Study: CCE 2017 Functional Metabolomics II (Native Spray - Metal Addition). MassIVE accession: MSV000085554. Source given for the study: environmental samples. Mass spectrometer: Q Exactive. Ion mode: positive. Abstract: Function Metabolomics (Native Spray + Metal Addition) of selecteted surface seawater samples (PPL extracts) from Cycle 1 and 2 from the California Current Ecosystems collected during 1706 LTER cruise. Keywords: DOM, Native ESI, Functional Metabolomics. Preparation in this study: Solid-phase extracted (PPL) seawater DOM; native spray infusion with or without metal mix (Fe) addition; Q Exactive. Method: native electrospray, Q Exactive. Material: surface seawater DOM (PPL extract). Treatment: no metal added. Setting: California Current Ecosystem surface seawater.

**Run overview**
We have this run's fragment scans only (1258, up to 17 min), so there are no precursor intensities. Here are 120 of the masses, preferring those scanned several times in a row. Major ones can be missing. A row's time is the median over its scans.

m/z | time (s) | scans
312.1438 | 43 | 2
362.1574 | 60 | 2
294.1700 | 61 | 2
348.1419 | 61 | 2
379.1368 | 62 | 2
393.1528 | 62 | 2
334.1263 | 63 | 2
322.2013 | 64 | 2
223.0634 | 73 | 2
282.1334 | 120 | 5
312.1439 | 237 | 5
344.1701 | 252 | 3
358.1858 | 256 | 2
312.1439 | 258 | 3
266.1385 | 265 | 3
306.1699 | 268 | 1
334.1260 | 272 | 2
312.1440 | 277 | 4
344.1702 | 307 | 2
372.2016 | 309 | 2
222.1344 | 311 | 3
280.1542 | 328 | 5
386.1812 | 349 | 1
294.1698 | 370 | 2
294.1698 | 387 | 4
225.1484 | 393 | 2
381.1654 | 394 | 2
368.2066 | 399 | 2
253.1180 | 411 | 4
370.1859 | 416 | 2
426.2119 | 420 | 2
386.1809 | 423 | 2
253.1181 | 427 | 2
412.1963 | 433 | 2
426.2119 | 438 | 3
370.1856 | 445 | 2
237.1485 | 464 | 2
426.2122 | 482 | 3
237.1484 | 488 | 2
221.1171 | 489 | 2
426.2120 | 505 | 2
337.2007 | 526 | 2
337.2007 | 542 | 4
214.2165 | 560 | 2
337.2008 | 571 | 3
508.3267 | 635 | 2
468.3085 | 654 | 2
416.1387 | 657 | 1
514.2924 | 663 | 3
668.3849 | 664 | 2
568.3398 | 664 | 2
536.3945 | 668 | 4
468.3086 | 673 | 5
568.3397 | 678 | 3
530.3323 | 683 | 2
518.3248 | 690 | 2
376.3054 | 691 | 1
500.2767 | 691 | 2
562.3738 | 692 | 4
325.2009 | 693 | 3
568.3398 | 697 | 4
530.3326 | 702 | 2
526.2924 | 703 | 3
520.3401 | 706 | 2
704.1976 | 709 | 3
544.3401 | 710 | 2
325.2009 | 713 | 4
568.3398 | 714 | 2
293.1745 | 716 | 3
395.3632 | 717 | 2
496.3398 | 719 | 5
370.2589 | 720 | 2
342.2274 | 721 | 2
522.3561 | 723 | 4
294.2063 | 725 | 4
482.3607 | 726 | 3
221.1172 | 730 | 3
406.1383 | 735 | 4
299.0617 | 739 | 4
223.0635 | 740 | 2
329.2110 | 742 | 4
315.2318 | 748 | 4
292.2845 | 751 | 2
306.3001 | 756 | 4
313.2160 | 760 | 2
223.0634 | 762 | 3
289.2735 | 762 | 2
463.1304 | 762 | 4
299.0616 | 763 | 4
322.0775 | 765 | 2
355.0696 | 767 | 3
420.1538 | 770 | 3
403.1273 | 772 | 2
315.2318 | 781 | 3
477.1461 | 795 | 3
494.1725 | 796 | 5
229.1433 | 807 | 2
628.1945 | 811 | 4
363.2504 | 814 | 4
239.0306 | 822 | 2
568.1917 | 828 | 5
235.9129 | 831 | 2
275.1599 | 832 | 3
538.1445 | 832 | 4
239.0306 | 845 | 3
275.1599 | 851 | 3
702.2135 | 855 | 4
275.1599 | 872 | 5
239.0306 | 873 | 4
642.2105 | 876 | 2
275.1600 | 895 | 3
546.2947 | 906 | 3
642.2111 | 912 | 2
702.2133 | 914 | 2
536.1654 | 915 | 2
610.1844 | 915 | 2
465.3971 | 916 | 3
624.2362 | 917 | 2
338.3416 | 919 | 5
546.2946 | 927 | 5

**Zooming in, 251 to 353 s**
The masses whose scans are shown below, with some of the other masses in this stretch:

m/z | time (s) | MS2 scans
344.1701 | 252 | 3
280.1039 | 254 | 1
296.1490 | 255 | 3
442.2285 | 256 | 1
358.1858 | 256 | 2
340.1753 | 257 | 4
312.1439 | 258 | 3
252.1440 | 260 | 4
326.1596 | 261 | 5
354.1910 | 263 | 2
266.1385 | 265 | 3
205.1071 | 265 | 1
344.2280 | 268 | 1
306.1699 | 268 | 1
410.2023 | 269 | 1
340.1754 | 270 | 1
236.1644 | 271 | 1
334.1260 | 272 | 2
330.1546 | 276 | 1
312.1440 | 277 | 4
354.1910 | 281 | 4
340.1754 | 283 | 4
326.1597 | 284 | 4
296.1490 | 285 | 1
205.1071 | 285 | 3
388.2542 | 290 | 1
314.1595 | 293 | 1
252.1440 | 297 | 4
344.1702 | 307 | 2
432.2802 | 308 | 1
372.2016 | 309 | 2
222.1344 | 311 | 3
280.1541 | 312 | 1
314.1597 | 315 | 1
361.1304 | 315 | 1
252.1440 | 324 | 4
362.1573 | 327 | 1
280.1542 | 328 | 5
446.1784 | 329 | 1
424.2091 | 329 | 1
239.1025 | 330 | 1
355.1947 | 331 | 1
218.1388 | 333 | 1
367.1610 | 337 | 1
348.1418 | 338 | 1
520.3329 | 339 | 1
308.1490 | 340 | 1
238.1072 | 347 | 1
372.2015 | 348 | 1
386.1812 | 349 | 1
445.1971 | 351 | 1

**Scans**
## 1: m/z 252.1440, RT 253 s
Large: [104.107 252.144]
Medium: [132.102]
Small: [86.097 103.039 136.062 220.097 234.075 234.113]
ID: Assigned ions: 132.102 C6H14NO2+, 104.107 C5H14NO+. Ion C10H22NO6+, likely [M]+ of C10H22NO6; structure open. (p = 0.80).
Possible structures for C10H22NO6 [M]+ (probability): 0.20 C[N+](C)(C)CCOC(=O)C(O)C(O)C(O)CO (in silico); 0.80 not listed

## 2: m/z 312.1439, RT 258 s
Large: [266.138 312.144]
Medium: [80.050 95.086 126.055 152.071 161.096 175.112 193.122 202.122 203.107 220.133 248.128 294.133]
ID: Assigned product ions: 266.138 C14H20NO4+, 248.128 C14H18NO3+, 161.096 C11H13O+. Ion C15H22NO6+, likely [M+H]+ of C15H21NO6; structure open. (p = 0.98). Likely class: Carboxylic acids and derivatives.
Possible structures for C15H21NO6 [M+H]+ (probability): 0.43 Domoic acid, CC(=CC=CC(C)C(=O)O)C1CNC(C(=O)O)C1CC(=O)O; 0.57 not listed

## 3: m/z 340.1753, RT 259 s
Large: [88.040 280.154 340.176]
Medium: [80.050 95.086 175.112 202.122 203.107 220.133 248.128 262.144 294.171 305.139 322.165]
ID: Assigned ions: 280.154 C15H22NO4+, 262.144 C15H20NO3+, 203.107 C13H15O2+, 202.122 C13H16NO+, 95.086 C7H11+, 88.040 C3H6NO2+. The ion is C17H26NO6+. (p = 1.00) Likely class: Carboxylic acids and derivatives.

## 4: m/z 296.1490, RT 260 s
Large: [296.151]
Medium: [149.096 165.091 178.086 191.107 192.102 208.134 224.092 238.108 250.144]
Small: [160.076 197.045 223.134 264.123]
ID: Best ion formula, uncertain: C15H22NO5+. (p = 0.79)

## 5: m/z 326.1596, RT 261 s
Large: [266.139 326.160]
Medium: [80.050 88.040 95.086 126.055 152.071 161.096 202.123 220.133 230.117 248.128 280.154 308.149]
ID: Fragment formulas: 266.139 C14H20NO4+, 248.128 C14H18NO3+, 88.040 C3H6NO2+. Level 3: related to the [M+H]+ ion of 3-Pyrrolidineacetic acid, 2-carboxy-4-[(1Z,3E,5R)-5-carboxy-1-methyl-1,3-hexadien-1-yl]-, (2S,3S,4S)-, CC(=CC=CC(C)C(=O)O)C1CNC(C(=O)O)C1CC(=O)O, with +CH2 (+14.0157 Da). (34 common, 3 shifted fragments) That gives C16H23NO6 ([M+H]+). Reads as one more CH2 (methylated form or homolog). The formula is firmer than the structure.

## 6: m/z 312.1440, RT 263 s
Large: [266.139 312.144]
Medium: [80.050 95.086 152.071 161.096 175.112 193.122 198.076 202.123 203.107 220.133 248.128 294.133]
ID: Fragments: 266.139 C14H20NO4+, 248.128 C14H18NO3+, 161.096 C11H13O+. Ion C15H22NO6+, likely [M+H]+ of C15H21NO6; structure open. (p = 0.98).
Possible structures for C15H21NO6 [M+H]+ (probability): 0.43 Domoic acid, CC(=CC=CC(C)C(=O)O)C1CNC(C(=O)O)C1CC(=O)O; 0.57 not listed

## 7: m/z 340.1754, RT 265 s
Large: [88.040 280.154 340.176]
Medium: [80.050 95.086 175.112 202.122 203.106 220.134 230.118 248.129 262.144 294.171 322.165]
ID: Peaks explained: 280.154 C15H22NO4+, 262.144 C15H20NO3+, 203.106 C13H15O2+, 175.112 C12H15O+, 95.086 C7H11+, 88.040 C3H6NO2+. Ion C17H26NO6+, likely [M+H]+ of C17H25NO6; structure open. (p = 0.89) Likely class: Carboxylic acids and derivatives.

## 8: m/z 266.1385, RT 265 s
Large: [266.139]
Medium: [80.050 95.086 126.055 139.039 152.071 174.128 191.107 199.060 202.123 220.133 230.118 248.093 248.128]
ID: Fragment formulas: 248.128 C14H18NO3+, 220.133 C13H18NO2+. The ion is C14H20NO4+. (p = 0.99)

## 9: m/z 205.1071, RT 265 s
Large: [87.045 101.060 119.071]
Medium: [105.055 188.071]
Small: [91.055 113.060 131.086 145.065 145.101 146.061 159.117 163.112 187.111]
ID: Peaks explained: 119.071 C5H11O3+, 105.055 C4H9O3+, 101.060 C5H9O2+, 87.045 C4H7O2+. Ion C9H17O5+, likely [M+H]+ of C9H16O5; structure open. (p = 0.98)

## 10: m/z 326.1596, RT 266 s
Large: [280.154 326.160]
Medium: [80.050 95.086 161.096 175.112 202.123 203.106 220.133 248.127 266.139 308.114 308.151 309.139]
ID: Assigned product ions: 308.151 C16H22NO5+, 280.154 C15H22NO4+, 266.139 C14H20NO4+, 202.123 C13H16NO+, 175.112 C12H15O+, 95.086 C7H11+. Ion C16H24NO6+, likely [M+H]+ of C16H23NO6; structure open. (p = 0.92). Likely class: Carboxylic acids and derivatives.
Possible structures for C16H23NO6 [M+H]+ (probability): 0.08 COC(=O)C(C)C=CC=C(C)C1CNC(C(=O)O)C1CC(=O)O (in silico); 0.04 CC(=CC=CC(C)(C)C(=O)O)C1CNC(C(=O)O)C1CC(=O)O; 0.03 COC(=O)C1NCC(C(C)=CC=CC(C)C(=O)O)C1CC(=O)O (in silico); 0.03 COC(=O)CC1C(C(C)=CC=CC(C)C(=O)O)CNC1C(=O)O (in silico); 0.82 not listed

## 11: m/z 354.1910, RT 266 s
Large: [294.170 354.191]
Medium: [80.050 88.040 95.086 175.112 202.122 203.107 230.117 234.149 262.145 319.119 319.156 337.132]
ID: Assigned ions: 294.170 C16H24NO4+, 262.145 C15H20NO3+, 234.149 C14H20NO2+, 203.107 C13H15O2+, 95.086 C7H11+, 88.040 C3H6NO2+. Ion C18H28NO6+, likely [M+H]+ of C18H27NO6; structure open. (p = 0.80). Likely class: Carboxylic acids and derivatives.
Possible structures for C18H27NO6 [M+H]+ (probability): 0.20 COC(=O)CC1C(C(C)=CC=CC(C)C(=O)OC)CNC1C(=O)OC (in silico); 0.80 not listed

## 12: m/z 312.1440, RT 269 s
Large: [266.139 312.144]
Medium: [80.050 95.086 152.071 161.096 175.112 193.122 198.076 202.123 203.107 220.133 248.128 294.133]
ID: Peaks explained: 266.139 C14H20NO4+, 248.128 C14H18NO3+. Ion C15H22NO6+, likely [M+H]+ of C15H21NO6; structure open. (p = 0.98). Likely class: Carboxylic acids and derivatives.
Possible structures for C15H21NO6 [M+H]+ (probability): 0.43 Domoic acid, CC(=CC=CC(C)C(=O)O)C1CNC(C(=O)O)C1CC(=O)O; 0.57 not listed

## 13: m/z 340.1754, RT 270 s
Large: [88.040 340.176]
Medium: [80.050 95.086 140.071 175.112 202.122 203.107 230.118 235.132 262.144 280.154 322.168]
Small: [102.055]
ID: Assigned product ions: 280.154 C15H22NO4+, 203.107 C13H15O2+, 95.086 C7H11+, 88.040 C3H6NO2+. Ion C17H26NO6+, likely [M+H]+ of C17H25NO6; structure open. (p = 0.89) Likely class: Carboxylic acids and derivatives.

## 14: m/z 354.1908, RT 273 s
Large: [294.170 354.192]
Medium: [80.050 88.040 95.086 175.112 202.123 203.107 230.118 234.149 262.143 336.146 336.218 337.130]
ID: Ion C18H28NO6+, likely [M+H]+ of C18H27NO6; structure open. (p = 0.92).
Possible structures for C18H27NO6 [M+H]+ (probability): 0.14 COC(=O)CC1C(C(C)=CC=CC(C)C(=O)OC)CNC1C(=O)OC (in silico); 0.86 not listed

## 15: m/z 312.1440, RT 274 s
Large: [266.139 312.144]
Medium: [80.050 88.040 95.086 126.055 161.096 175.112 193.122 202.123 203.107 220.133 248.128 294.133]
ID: Fragment formulas: 266.139 C14H20NO4+, 248.128 C14H18NO3+, 220.133 C13H18NO2+, 193.122 C12H17O2+, 161.096 C11H13O+, 95.086 C7H11+. Ion C15H22NO6+, likely [M+H]+ of C15H21NO6; structure open. (p = 0.98). Likely class: Carboxylic acids and derivatives.
Possible structures for C15H21NO6 [M+H]+ (probability): 0.43 Domoic acid, CC(=CC=CC(C)C(=O)O)C1CNC(C(=O)O)C1CC(=O)O; 0.57 not listed

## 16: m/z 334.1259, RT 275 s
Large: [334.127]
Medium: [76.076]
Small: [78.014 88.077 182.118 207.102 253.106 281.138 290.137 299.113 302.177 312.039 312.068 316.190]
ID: Appears at about the same time as scan 12, and the two masses fit one molecule, C15H21NO6, as [M+H]+ there and [M+Na]+ here. So this ion is probably C15H21NNaO6+.
Possible structures for C15H21NO6 [M+Na]+ (probability): 0.20 Domoic acid, CC(=CC=CC(C)C(=O)O)C1CNC(C(=O)O)C1CC(=O)O; 0.80 not listed

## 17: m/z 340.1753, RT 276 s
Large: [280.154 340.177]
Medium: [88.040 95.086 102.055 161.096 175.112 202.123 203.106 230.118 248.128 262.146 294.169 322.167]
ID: Fragments: 280.154 C15H22NO4+, 102.055 C4H8NO2+, 95.086 C7H11+, 88.040 C3H6NO2+. Ion C17H26NO6+, likely [M+H]+ of C17H25NO6; structure open. (p = 0.89) Likely class: Carboxylic acids and derivatives.

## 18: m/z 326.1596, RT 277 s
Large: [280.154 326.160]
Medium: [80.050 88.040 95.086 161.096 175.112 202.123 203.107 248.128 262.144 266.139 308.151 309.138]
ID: Fragments: 280.154 C15H22NO4+, 248.128 C14H18NO3+, 175.112 C12H15O+. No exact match. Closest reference: 3-Pyrrolidineacetic acid, 2-carboxy-4-[(1Z,3E,5R)-5-carboxy-1-methyl-1,3-hexadien-1-yl]-, (2S,3S,4S)-, CC(=CC=CC(C)C(=O)O)C1CNC(C(=O)O)C1CC(=O)O ([M+H]+ 312.1442), shifted by +14.0157 (+CH2). 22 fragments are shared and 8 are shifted. That gives C16H23NO6 ([M+H]+). The formula is firmer than the structure.

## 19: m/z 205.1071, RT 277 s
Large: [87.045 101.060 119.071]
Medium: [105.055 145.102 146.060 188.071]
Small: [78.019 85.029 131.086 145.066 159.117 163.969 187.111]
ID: Assigned product ions: 119.071 C5H11O3+, 101.060 C5H9O2+, 87.045 C4H7O2+. Ion C9H17O5+, likely [M+H]+ of C9H16O5; structure open. (p = 0.98)

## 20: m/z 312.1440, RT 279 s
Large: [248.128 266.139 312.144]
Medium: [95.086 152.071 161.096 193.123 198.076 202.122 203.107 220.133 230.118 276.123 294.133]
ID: Fragments: 266.139 C14H20NO4+, 248.128 C14H18NO3+, 220.133 C13H18NO2+, 202.122 C13H16NO+, 198.076 C9H12NO4+, 152.071 C8H10NO2+. 3-Pyrrolidineacetic acid, 2-carboxy-4-[(1Z,3E,5R)-5-carboxy-1-methyl-1,3-hexadien-1-yl]-, (2S,3S,4S)-, C15H21NO6, [M+H]+, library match (level 2). SMILES CC(=CC=CC(C)C(=O)O)C1CNC(C(=O)O)C1CC(=O)O Stereochemistry is not determined.

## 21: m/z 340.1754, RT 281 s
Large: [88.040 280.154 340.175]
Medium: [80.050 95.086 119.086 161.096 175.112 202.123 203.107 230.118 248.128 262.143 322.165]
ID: Ion C17H26NO6+, likely [M+H]+ of C17H25NO6; structure open. (p = 0.75) Likely class: Carboxylic acids and derivatives.

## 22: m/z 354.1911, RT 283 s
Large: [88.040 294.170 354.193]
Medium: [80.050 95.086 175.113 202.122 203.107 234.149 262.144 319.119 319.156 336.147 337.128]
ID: Assigned ions: 294.170 C16H24NO4+, 95.086 C7H11+, 88.040 C3H6NO2+. Ion C18H28NO6+, likely [M+H]+ of C18H27NO6; structure open. (p = 0.93).
Possible structures for C18H27NO6 [M+H]+ (probability): 0.14 COC(=O)CC1C(C(C)=CC=CC(C)C(=O)OC)CNC1C(=O)OC (in silico); 0.86 not listed

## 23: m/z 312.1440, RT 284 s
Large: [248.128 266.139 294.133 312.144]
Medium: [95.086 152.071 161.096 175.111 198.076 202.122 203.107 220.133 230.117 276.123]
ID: Level 3: C15H21NO6 | [M+H]+ | 3-Pyrrolidineacetic acid, 2-carboxy-4-[(1Z,3E,5R)-5-carboxy-1-methyl-1,3-hexadien-1-yl]-, (2S,3S,4S)- or isomer | CC(=CC=CC(C)C(=O)O)C1CNC(C(=O)O)C1CC(=O)O. (Organic acids and derivatives > Carboxylic acids and derivatives)

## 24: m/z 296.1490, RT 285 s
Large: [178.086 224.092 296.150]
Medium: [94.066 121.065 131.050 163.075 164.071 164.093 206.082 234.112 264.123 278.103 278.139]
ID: Assigned ions: 224.092 C11H14NO4+, 178.086 C10H12NO2+, 94.066 C6H8N+. The ion is C15H22NO5+. (p = 0.99)

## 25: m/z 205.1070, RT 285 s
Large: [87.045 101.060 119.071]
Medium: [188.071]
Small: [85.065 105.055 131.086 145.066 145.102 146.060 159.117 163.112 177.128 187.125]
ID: Assigned ions: 119.071 C5H11O3+, 101.060 C5H9O2+, 87.045 C4H7O2+. Ion C9H17O5+, likely [M+H]+ of C9H16O5; structure open. (p = 0.98)

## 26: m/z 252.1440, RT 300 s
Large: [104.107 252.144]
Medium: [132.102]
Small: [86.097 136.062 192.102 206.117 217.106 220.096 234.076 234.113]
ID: Candidate ion formulas, none certain: C10H22NO6+ 0.85. Small ions: 104.107 C5H14NO+.

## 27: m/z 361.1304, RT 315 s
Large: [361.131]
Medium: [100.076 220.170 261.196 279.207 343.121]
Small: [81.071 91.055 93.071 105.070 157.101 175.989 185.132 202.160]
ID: Losses from the precursor: H2O to 343.121. Small ions: 105.070 C8H9+, 100.076 C5H10NO+, 93.071 C7H9+, 91.055 C7H7+, 81.071 C6H9+.

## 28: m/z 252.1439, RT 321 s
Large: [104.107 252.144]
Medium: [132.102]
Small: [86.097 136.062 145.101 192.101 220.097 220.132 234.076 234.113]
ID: Candidate ion formulas, none certain: C10H22NO6+ 0.63. Small ions: 104.107 C5H14NO+.

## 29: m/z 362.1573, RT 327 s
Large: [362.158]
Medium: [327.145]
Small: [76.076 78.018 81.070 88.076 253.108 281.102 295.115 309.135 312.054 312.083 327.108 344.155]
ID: Assigned ions: 309.135 C16H21O6+, 253.108 C13H17O5+, 88.076 C4H10NO+, 81.070 C6H9+, 78.018 CH4NO3+, 76.076 C3H10NO+. Best ion formula, uncertain: C17H25NNaO6+. (p = 0.66)

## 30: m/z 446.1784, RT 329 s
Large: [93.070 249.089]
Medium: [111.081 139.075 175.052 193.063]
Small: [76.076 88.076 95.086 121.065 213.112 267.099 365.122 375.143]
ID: Candidate ion formulas, none certain: C21H29NNaO8+ 0.17. Small ions: 111.081 C7H11O+, 93.070 C7H9+.

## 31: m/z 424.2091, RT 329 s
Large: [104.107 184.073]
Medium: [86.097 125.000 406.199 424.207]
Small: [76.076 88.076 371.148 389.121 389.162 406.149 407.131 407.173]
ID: Fragment formulas: 406.199 C18H33NO7P+, 184.073 C5H15NO4P+, 104.107 C5H14NO+, 86.097 C5H12N+. Ion C18H35NO8P+, likely [M+H]+ of C18H34NO8P; structure open. (p = 0.90) Likely class: Glycerophospholipids.

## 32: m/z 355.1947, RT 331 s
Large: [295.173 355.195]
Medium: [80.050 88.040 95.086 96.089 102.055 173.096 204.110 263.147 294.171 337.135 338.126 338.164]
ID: Best ion formula, uncertain: C18H28NO6+. The selected precursor is its M+1 isotope peak.

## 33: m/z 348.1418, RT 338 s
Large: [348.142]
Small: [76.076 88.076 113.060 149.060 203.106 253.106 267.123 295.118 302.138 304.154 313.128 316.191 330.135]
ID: Ion C16H23NNaO6+, likely [M+Na]+ of C16H23NO6; structure open. This ion alone may not settle the call. (p = 0.90)

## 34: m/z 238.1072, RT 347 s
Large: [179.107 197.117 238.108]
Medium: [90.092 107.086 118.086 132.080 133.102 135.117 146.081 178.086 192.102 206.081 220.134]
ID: Fragment formulas: 179.107 C11H15O2+, 178.086 C10H12NO2+, 135.117 C10H15+. Best ion formula, uncertain: C12H16NO4+. (p = 0.81)

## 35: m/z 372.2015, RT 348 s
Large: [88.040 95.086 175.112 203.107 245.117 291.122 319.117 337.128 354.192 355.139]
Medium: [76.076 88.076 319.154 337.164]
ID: Fragment formulas: 354.192 C18H28NO6+, 203.107 C13H15O2+, 88.040 C3H6NO2+. Ion C18H30NO7+, likely [M+H]+ of C18H29NO7; structure open. (p = 0.84)

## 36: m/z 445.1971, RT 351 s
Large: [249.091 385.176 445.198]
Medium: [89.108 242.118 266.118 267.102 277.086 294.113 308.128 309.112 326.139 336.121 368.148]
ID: Losses from the precursor: C2H4O2 to 385.176. Small ions: 89.108 C4H13N2+.

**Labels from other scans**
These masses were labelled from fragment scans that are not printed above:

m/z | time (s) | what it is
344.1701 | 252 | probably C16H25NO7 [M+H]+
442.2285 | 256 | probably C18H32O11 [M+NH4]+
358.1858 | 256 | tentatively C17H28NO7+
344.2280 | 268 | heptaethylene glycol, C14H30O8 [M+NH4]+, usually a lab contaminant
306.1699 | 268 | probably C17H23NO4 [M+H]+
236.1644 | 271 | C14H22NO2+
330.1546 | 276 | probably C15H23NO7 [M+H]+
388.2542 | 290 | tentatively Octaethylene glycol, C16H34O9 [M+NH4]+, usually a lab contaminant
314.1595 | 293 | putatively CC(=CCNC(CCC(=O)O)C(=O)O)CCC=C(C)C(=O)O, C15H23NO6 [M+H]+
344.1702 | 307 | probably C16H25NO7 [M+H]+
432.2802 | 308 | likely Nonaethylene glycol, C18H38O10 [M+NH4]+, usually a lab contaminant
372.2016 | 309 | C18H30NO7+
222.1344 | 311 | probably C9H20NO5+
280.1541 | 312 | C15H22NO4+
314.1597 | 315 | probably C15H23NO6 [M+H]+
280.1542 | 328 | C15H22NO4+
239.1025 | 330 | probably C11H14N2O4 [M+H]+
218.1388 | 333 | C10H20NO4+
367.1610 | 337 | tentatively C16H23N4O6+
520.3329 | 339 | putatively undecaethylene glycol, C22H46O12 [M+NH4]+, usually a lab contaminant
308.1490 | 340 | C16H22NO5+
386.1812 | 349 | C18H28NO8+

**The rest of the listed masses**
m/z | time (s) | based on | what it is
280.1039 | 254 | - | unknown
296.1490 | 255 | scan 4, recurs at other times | tentatively C15H22NO5+ (perhaps background, or a peak's tail)
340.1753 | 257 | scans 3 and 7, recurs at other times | probably C17H25NO6 [M+H]+ (perhaps background, or a peak's tail)
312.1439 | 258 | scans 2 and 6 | probably C15H21NO6 [M+H]+
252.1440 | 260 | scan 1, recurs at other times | probably C10H22NO6 [M]+ (perhaps background, or a peak's tail)
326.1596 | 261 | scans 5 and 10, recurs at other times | probably C16H23NO6 [M+H]+ (perhaps background, or a peak's tail)
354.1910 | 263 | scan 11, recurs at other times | probably C18H27NO6 [M+H]+ (perhaps background, or a peak's tail)
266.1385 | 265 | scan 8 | C14H20NO4+
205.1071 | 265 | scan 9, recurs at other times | probably C9H16O5 [M+H]+ (perhaps background, or a peak's tail)
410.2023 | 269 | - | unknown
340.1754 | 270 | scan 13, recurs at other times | probably C17H25NO6 [M+H]+ (perhaps background, or a peak's tail)
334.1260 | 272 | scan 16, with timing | probably [M+Na]+ of the molecule that gives 312.1440 (C15H21NO6)
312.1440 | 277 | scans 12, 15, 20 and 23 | putatively 3-Pyrrolidineacetic acid, 2-carboxy-4-[(1Z,3E,5R)-5-carboxy-1-methyl-1,3-hexadien-1-yl]-, (2S,3S,4S)-, C15H21NO6 [M+H]+
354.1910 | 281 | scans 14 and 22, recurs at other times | probably C18H27NO6 [M+H]+ (perhaps background, or a peak's tail)
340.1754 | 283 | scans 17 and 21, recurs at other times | probably C17H25NO6 [M+H]+ (perhaps background, or a peak's tail)
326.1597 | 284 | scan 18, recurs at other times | probably C16H23NO6 [M+H]+ (perhaps background, or a peak's tail)
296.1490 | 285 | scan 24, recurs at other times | C15H22NO5+ (perhaps background, or a peak's tail)
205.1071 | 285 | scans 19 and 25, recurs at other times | probably C9H16O5 [M+H]+ (perhaps background, or a peak's tail)
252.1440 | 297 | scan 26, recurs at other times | unknown (perhaps background, or a peak's tail)
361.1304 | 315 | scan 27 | unknown
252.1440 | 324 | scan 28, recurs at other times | unknown (perhaps background, or a peak's tail)
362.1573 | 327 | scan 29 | tentatively C17H25NNaO6+
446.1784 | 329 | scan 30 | unknown
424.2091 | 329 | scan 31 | probably C18H34NO8P [M+H]+
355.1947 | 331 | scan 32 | perhaps an isotope peak of C18H28NO6+
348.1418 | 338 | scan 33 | probably C16H23NO6 [M+Na]+
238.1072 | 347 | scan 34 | tentatively C12H16NO4+
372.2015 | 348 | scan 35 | probably C18H29NO7 [M+H]+
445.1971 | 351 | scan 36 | unknown

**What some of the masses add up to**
- At 277 s, 2 masses probably come from one molecule, putatively 3-Pyrrolidineacetic acid, 2-carboxy-4-[(1Z,3E,5R)-5-carboxy-1-methyl-1,3-hexadien-1-yl]-, (2S,3S,4S)- (C15H21NO6): 312.1440 [M+H]+ and 334.1260 [M+Na]+.